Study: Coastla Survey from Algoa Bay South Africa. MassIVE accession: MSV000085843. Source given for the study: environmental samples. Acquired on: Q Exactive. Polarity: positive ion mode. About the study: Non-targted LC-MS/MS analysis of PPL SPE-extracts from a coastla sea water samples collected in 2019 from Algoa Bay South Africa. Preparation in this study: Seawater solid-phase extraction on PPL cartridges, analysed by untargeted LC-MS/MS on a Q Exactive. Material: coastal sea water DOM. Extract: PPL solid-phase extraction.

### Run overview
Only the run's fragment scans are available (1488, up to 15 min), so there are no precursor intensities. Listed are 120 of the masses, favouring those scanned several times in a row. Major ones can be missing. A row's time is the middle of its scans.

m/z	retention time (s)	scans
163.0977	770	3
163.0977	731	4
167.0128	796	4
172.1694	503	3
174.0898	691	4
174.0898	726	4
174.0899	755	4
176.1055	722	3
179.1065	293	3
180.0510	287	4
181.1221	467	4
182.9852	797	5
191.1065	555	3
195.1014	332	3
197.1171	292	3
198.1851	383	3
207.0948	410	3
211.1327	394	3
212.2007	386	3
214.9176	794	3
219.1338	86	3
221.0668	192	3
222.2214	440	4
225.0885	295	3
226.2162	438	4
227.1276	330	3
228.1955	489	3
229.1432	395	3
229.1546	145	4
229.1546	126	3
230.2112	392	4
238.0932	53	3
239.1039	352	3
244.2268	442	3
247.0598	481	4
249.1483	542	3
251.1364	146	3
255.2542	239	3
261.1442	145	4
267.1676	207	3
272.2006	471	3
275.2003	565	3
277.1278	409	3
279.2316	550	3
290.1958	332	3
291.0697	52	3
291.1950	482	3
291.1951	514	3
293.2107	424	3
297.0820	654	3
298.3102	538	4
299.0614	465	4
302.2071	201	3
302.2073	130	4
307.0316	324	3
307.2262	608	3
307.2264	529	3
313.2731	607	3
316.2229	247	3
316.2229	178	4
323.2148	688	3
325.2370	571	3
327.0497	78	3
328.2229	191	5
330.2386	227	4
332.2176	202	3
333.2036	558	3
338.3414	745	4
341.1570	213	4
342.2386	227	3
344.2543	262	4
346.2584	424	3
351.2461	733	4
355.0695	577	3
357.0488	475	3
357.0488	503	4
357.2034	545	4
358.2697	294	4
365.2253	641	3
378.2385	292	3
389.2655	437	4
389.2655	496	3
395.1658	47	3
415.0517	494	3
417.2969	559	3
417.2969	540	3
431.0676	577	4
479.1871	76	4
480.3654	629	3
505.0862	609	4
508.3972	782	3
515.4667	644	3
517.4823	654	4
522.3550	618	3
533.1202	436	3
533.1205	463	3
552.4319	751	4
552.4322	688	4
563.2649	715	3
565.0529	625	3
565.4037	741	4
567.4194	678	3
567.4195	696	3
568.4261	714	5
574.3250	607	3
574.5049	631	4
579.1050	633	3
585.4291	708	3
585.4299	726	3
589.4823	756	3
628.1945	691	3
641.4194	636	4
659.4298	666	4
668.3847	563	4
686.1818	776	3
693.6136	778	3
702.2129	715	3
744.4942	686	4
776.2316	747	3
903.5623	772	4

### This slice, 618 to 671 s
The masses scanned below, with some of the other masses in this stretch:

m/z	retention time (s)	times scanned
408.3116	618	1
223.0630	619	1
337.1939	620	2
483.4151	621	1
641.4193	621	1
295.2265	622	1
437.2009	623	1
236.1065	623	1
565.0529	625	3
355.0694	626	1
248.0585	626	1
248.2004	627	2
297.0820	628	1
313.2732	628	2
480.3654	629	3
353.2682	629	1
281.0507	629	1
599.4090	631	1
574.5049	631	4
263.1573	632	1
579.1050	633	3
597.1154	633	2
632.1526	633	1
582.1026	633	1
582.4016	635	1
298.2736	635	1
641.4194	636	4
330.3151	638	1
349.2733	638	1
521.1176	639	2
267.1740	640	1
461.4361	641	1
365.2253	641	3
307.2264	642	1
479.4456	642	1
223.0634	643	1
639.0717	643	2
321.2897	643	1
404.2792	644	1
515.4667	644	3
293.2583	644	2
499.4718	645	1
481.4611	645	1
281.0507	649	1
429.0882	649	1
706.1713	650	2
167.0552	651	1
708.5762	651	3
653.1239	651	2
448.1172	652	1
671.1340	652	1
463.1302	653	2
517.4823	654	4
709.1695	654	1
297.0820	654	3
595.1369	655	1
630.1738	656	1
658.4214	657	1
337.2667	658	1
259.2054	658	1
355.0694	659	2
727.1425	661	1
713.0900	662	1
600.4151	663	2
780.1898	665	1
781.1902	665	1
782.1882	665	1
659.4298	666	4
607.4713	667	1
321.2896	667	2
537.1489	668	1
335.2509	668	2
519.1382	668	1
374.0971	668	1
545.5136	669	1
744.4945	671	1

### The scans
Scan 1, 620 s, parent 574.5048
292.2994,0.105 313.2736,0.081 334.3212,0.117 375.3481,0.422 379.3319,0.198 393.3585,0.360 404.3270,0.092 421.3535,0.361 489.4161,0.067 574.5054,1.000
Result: Unassigned.

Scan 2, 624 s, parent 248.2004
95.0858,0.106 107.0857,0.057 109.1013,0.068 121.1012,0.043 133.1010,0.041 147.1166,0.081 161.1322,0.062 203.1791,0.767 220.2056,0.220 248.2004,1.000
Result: Assigned product ions: 220.2056 C15H26N+, 203.1791 C15H23+, 147.1166 C11H15+, 95.0858 C7H11+. Likely formula C16H25NO ([M+H]+, ion C16H26NO+).
Possible structures for C16H25NO [M+H]+ (probability): CC12CCCC3(C1)C(NC=O)=CC(C)(C)C3CC2: 0.28; C=C(C)C1CCC2(C)CCCC(=C)C2C1NC=O (in silico): 0.04; not listed: 0.68

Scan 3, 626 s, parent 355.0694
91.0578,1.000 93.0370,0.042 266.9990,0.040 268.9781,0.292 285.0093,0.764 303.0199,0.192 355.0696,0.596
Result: Reads as siloxane background ion.

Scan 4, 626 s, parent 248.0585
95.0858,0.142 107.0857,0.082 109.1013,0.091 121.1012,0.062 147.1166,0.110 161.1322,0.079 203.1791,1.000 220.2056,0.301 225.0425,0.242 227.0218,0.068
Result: Small ions: 109.1013 C8H13+, 107.0857 C8H11+, 95.0858 C7H11+.

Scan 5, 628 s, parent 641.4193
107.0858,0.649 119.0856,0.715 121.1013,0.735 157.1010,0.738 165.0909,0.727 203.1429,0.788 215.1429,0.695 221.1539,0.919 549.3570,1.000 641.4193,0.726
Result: Fragments: 549.3570 C35H49O5+, 221.1539 C14H21O2+. The ion is C42H57O5+. Likely class: Prenol lipids.
Possible structures for C42H58O6 [M+H-H2O]+ (probability): Fucoxanthin, CC(=O)OC1CC(C)(C)C(=C=CC(C)=CC=CC(C)=CC=CC=C(C)C=CC=C(C)C(=O)CC23OC2(C)CC(O)CC3(C)C)C(C)(O)C1: 0.23; not listed: 0.77

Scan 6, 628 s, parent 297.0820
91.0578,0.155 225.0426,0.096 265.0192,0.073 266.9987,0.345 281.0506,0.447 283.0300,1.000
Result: Likely iron adduct ion: FeC10H25O4S+.

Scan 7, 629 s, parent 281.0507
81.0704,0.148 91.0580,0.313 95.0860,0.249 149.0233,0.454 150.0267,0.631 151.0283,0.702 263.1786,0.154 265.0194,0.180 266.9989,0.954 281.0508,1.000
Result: No annotation.

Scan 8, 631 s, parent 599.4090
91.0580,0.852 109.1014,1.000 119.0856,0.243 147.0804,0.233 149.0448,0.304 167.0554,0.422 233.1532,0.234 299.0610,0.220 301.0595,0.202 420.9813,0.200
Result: Ion formula probably C40H55O4+. A better scan would help confirm this.

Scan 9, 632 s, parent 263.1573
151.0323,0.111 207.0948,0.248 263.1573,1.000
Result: Assigned ions: 207.0948 C11H15N2S+, 151.0323 C7H7N2S+. [M+H]+ of C15H22N2S; best candidate, uncertain: N,N-dibutyl-1,3-benzothiazol-2-amine, CCCCN(CCCC)c1nc2ccccc2s1. Likely class: Benzothiazoles.
Possible structures for C15H22N2S [M+H]+ (probability): N,N-dibutyl-1,3-benzothiazol-2-amine, CCCCN(CCCC)c1nc2ccccc2s1: 0.51; N,N-bis(2-methylpropyl)-1,3-benzothiazol-2-amine, CC(C)CN(CC(C)C)c1nc2ccccc2s1: 0.04; not listed: 0.45

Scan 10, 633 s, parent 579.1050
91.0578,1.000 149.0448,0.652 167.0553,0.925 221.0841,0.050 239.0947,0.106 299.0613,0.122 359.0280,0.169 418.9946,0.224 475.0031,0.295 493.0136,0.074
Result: Reads as siloxane background ion.

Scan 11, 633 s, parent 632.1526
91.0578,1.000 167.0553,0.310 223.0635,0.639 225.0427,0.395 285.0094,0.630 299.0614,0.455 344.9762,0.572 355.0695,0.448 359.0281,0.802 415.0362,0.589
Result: Reads as siloxane background ion.

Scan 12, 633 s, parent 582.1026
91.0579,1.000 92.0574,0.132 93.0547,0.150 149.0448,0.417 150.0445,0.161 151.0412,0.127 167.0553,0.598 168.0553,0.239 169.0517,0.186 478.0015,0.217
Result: Small ions: 149.0448 C5H9O5+, 93.0547 C3H9O3+.

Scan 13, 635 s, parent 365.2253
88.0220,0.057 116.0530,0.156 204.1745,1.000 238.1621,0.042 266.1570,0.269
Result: Fragments: 266.1570 C15H24NOS+, 238.1621 C14H24NS+, 204.1745 C14H22N+, 116.0530 C5H10NS+, 88.0220 C3H6NS+. Ion formula probably C20H33N2O2S+.

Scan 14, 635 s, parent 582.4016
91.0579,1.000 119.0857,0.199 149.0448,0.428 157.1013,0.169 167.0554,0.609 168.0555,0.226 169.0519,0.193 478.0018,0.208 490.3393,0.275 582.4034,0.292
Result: Ion formula probably C40H53O3+. The selected precursor is its M+1 isotope peak.

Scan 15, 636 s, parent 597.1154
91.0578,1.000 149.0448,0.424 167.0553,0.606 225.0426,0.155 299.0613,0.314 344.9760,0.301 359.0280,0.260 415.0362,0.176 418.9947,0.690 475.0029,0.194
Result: Reads as siloxane background ion.

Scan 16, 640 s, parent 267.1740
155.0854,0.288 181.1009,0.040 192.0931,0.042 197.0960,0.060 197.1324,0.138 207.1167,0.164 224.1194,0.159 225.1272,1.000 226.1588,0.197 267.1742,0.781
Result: The ion is C19H23O+.

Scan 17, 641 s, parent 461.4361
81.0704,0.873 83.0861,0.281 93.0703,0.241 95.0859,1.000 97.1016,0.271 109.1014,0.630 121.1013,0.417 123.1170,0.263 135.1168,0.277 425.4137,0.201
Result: A weak lead: FA 31:3, C31H56O2, [M+H]+.

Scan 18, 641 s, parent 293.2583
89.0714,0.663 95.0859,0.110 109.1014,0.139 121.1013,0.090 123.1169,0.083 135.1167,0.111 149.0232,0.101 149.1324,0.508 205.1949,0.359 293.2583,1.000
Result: Tentative formulas, best first: C18H33N2O+ 0.63. The first would be C18H32N2O as [M+H]+. Under C18H33N2O+: fragments: 205.1949 C15H25+, 149.1324 C11H17+, 109.1014 C8H13+, 89.0714 C3H9N2O+.

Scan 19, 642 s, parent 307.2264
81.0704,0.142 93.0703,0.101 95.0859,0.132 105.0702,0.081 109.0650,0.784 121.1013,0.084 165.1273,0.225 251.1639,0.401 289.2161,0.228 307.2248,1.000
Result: Assigned product ions: 289.2161 C19H29O2+, 251.1639 C15H23O3+, 109.0650 C7H9O+. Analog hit: FA 18:3 | [M+H]+ | delta +27.9949 | +CO. 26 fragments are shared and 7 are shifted. That gives C19H30O3 ([M+H]+). The formula is firmer than the structure.

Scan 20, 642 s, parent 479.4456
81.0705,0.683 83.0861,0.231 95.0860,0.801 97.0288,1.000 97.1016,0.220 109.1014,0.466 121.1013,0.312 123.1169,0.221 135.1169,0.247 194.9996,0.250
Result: Fragments: 97.0288 C5H5O2+, 95.0860 C7H11+, 81.0705 C6H9+. The ion is C31H59O3+.

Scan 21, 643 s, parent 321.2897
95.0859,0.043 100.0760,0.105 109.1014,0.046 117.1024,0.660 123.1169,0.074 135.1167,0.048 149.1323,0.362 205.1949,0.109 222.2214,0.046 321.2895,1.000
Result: Fragment formulas: 149.1323 C11H17+, 117.1024 C5H13N2O+. Likely formula C20H36N2O ([M+H]+, ion C20H37N2O+). Likely class: Prenol lipids.

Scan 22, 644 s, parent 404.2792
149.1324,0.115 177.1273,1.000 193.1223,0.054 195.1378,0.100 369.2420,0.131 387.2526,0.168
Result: Assigned product ions: 387.2526 C24H35O4+, 369.2420 C24H33O3+, 177.1273 C12H17O+. The ion is C24H38NO4+.

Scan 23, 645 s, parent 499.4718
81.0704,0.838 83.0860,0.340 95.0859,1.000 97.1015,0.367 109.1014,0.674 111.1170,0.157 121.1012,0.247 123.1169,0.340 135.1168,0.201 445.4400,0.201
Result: Assigned ions: 123.1169 C9H15+, 109.1014 C8H13+, 97.1015 C7H13+, 95.0859 C7H11+, 83.0860 C6H11+, 81.0704 C6H9+. The ion is C31H63O4+.

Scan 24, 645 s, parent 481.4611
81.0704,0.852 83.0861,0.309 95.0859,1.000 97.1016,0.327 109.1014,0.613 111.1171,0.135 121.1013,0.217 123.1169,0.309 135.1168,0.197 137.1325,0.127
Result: Fragments: 95.0859 C7H11+, 81.0704 C6H9+. The ion is C31H61O3+.
Possible structures (probability): 19,27-dimethyl-28-oxononacosanoic acid, CC(=O)C(C)CCCCCCCC(C)CCCCCCCCCCCCCCCCCC(=O)O as [M+H]+: 0.06; cyclohentriacontane-1,1,2,2-tetrol, OC1(O)CCCCCCCCCCCCCCCCCCCCCCCCCCCCCC1(O)O as [M+H-H2O]+: 0.04; not listed: 0.90

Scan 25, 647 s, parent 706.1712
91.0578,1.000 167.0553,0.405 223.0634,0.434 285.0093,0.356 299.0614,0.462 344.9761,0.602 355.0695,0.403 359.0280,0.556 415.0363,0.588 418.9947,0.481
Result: Reads as siloxane background ion.

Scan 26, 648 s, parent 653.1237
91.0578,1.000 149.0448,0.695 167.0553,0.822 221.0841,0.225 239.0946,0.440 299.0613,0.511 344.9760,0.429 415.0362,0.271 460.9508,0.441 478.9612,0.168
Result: Reads as siloxane background ion.

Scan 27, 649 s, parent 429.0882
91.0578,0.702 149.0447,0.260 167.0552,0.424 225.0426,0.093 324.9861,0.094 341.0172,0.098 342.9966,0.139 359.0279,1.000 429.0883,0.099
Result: Reads as siloxane background ion.

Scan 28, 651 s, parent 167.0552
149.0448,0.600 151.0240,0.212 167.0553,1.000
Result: Reads as siloxane background ion.

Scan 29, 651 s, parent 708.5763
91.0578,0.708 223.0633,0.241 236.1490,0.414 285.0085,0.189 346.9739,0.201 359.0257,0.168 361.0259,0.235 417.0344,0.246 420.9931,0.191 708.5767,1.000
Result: Lipid: DGTS 32:2 (C42H77NO7, [M+H]+).

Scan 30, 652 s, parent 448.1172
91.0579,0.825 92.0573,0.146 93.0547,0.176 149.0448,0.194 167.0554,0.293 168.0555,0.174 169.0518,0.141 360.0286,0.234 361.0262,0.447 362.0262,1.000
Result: Reads as metal adduct ion.

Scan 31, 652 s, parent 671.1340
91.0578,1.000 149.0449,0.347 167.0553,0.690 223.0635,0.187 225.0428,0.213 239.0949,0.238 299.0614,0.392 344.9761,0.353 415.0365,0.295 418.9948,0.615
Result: Reads as siloxane background ion.

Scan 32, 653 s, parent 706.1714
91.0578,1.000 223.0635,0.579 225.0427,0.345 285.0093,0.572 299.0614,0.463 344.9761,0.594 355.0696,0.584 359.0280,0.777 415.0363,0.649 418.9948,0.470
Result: Reads as siloxane background ion.

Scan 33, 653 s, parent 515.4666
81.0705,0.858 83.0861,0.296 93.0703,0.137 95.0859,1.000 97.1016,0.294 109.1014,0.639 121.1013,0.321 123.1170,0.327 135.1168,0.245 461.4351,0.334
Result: Assigned ions: 95.0859 C7H11+, 81.0705 C6H9+. Likely formula C31H62O5 ([M+H]+, ion C31H63O5+).
Possible structures for C31H62O5 [M+H]+ (probability): 2-[2,2,3,3-tetrakis(2-hydroxyethyl)cyclohenicosyl]ethanol, OCCC1CCCCCCCCCCCCCCCCCCC(CCO)(CCO)C1(CCO)CCO: 0.15; [2,2,3,3-tetrakis(hydroxymethyl)cyclohexacosyl]methanol, OCC1CCCCCCCCCCCCCCCCCCCCCCCC(CO)(CO)C1(CO)CO: 0.06; not listed: 0.79

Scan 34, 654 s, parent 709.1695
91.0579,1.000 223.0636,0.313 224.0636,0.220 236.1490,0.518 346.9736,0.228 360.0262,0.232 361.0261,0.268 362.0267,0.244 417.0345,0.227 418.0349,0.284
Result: Unassigned.

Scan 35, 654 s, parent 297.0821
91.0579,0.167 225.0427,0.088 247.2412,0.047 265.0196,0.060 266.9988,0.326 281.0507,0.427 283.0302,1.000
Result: Likely iron adduct ion: FeC10H25O4S+.

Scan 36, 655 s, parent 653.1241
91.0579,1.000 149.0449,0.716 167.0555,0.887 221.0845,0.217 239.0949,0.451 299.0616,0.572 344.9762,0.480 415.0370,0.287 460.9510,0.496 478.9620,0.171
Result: Reads as siloxane background ion.

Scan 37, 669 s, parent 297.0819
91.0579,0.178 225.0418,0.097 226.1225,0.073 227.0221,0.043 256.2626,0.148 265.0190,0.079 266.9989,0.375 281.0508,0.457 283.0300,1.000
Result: Likely iron adduct ion: FeC10H25O4S+.

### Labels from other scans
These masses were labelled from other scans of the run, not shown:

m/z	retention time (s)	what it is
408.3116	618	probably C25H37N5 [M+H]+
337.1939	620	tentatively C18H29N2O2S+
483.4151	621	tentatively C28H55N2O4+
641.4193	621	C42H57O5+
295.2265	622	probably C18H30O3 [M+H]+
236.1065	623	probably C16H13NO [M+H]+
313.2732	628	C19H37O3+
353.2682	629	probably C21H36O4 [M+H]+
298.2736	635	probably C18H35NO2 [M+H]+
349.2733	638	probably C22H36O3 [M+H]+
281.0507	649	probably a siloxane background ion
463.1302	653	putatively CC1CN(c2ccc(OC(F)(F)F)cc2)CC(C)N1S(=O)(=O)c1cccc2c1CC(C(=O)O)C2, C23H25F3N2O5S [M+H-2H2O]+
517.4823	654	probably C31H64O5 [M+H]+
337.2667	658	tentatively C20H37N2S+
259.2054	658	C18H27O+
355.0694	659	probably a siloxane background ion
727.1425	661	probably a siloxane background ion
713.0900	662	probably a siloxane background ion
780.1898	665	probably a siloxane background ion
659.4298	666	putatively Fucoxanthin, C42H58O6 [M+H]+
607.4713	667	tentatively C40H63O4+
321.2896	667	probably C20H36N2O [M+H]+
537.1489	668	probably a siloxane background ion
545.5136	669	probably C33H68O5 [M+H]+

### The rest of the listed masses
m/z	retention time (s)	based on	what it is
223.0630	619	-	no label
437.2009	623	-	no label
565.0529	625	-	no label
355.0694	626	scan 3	probably a siloxane background ion
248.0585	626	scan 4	no label
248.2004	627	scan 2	probably C16H25NO [M+H]+
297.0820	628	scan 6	probably an iron adduct ion
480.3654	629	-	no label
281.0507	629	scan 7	no label
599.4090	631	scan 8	tentatively C40H55O4+
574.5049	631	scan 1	no label
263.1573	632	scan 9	tentatively N,N-dibutyl-1,3-benzothiazol-2-amine, C15H22N2S [M+H]+, usually a lab contaminant
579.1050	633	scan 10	probably a siloxane background ion
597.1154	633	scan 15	probably a siloxane background ion
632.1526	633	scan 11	probably a siloxane background ion
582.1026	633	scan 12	no label
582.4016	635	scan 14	perhaps an isotope peak of C40H53O3+
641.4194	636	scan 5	C42H57O5+
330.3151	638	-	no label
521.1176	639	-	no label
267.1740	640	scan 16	C19H23O+
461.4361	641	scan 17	tentatively FA 31:3, C31H56O2 [M+H]+
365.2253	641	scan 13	tentatively C20H33N2O2S+
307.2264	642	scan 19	probably C19H30O3 [M+H]+
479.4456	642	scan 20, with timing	probably [M+H-2H2O]+ of the molecule that gives 515.4667 (C31H62O5)
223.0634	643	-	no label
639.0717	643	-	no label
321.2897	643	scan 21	probably C20H36N2O [M+H]+
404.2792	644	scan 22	C24H38NO4+
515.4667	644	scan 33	probably C31H62O5 [M+H]+
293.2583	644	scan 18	no label
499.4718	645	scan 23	C31H63O4+
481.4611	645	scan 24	C31H61O3+
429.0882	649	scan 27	probably a siloxane background ion
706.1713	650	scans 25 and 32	probably a siloxane background ion
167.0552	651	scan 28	probably a siloxane background ion
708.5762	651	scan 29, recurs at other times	DGTS 32:2, C42H77NO7 [M+H]+ (perhaps background, or a peak's tail)
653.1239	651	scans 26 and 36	probably a siloxane background ion
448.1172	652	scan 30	probably a metal adduct ion
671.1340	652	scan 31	probably a siloxane background ion
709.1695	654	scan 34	no label
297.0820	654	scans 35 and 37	probably an iron adduct ion
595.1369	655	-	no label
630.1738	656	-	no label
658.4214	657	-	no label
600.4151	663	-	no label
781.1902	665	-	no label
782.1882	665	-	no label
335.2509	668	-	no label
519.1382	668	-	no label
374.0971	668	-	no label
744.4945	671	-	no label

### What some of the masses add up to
- At 644 s, 2 masses probably come from one molecule, C31H62O5: 515.4667 [M+H]+ and 479.4456 [M+H-2H2O]+.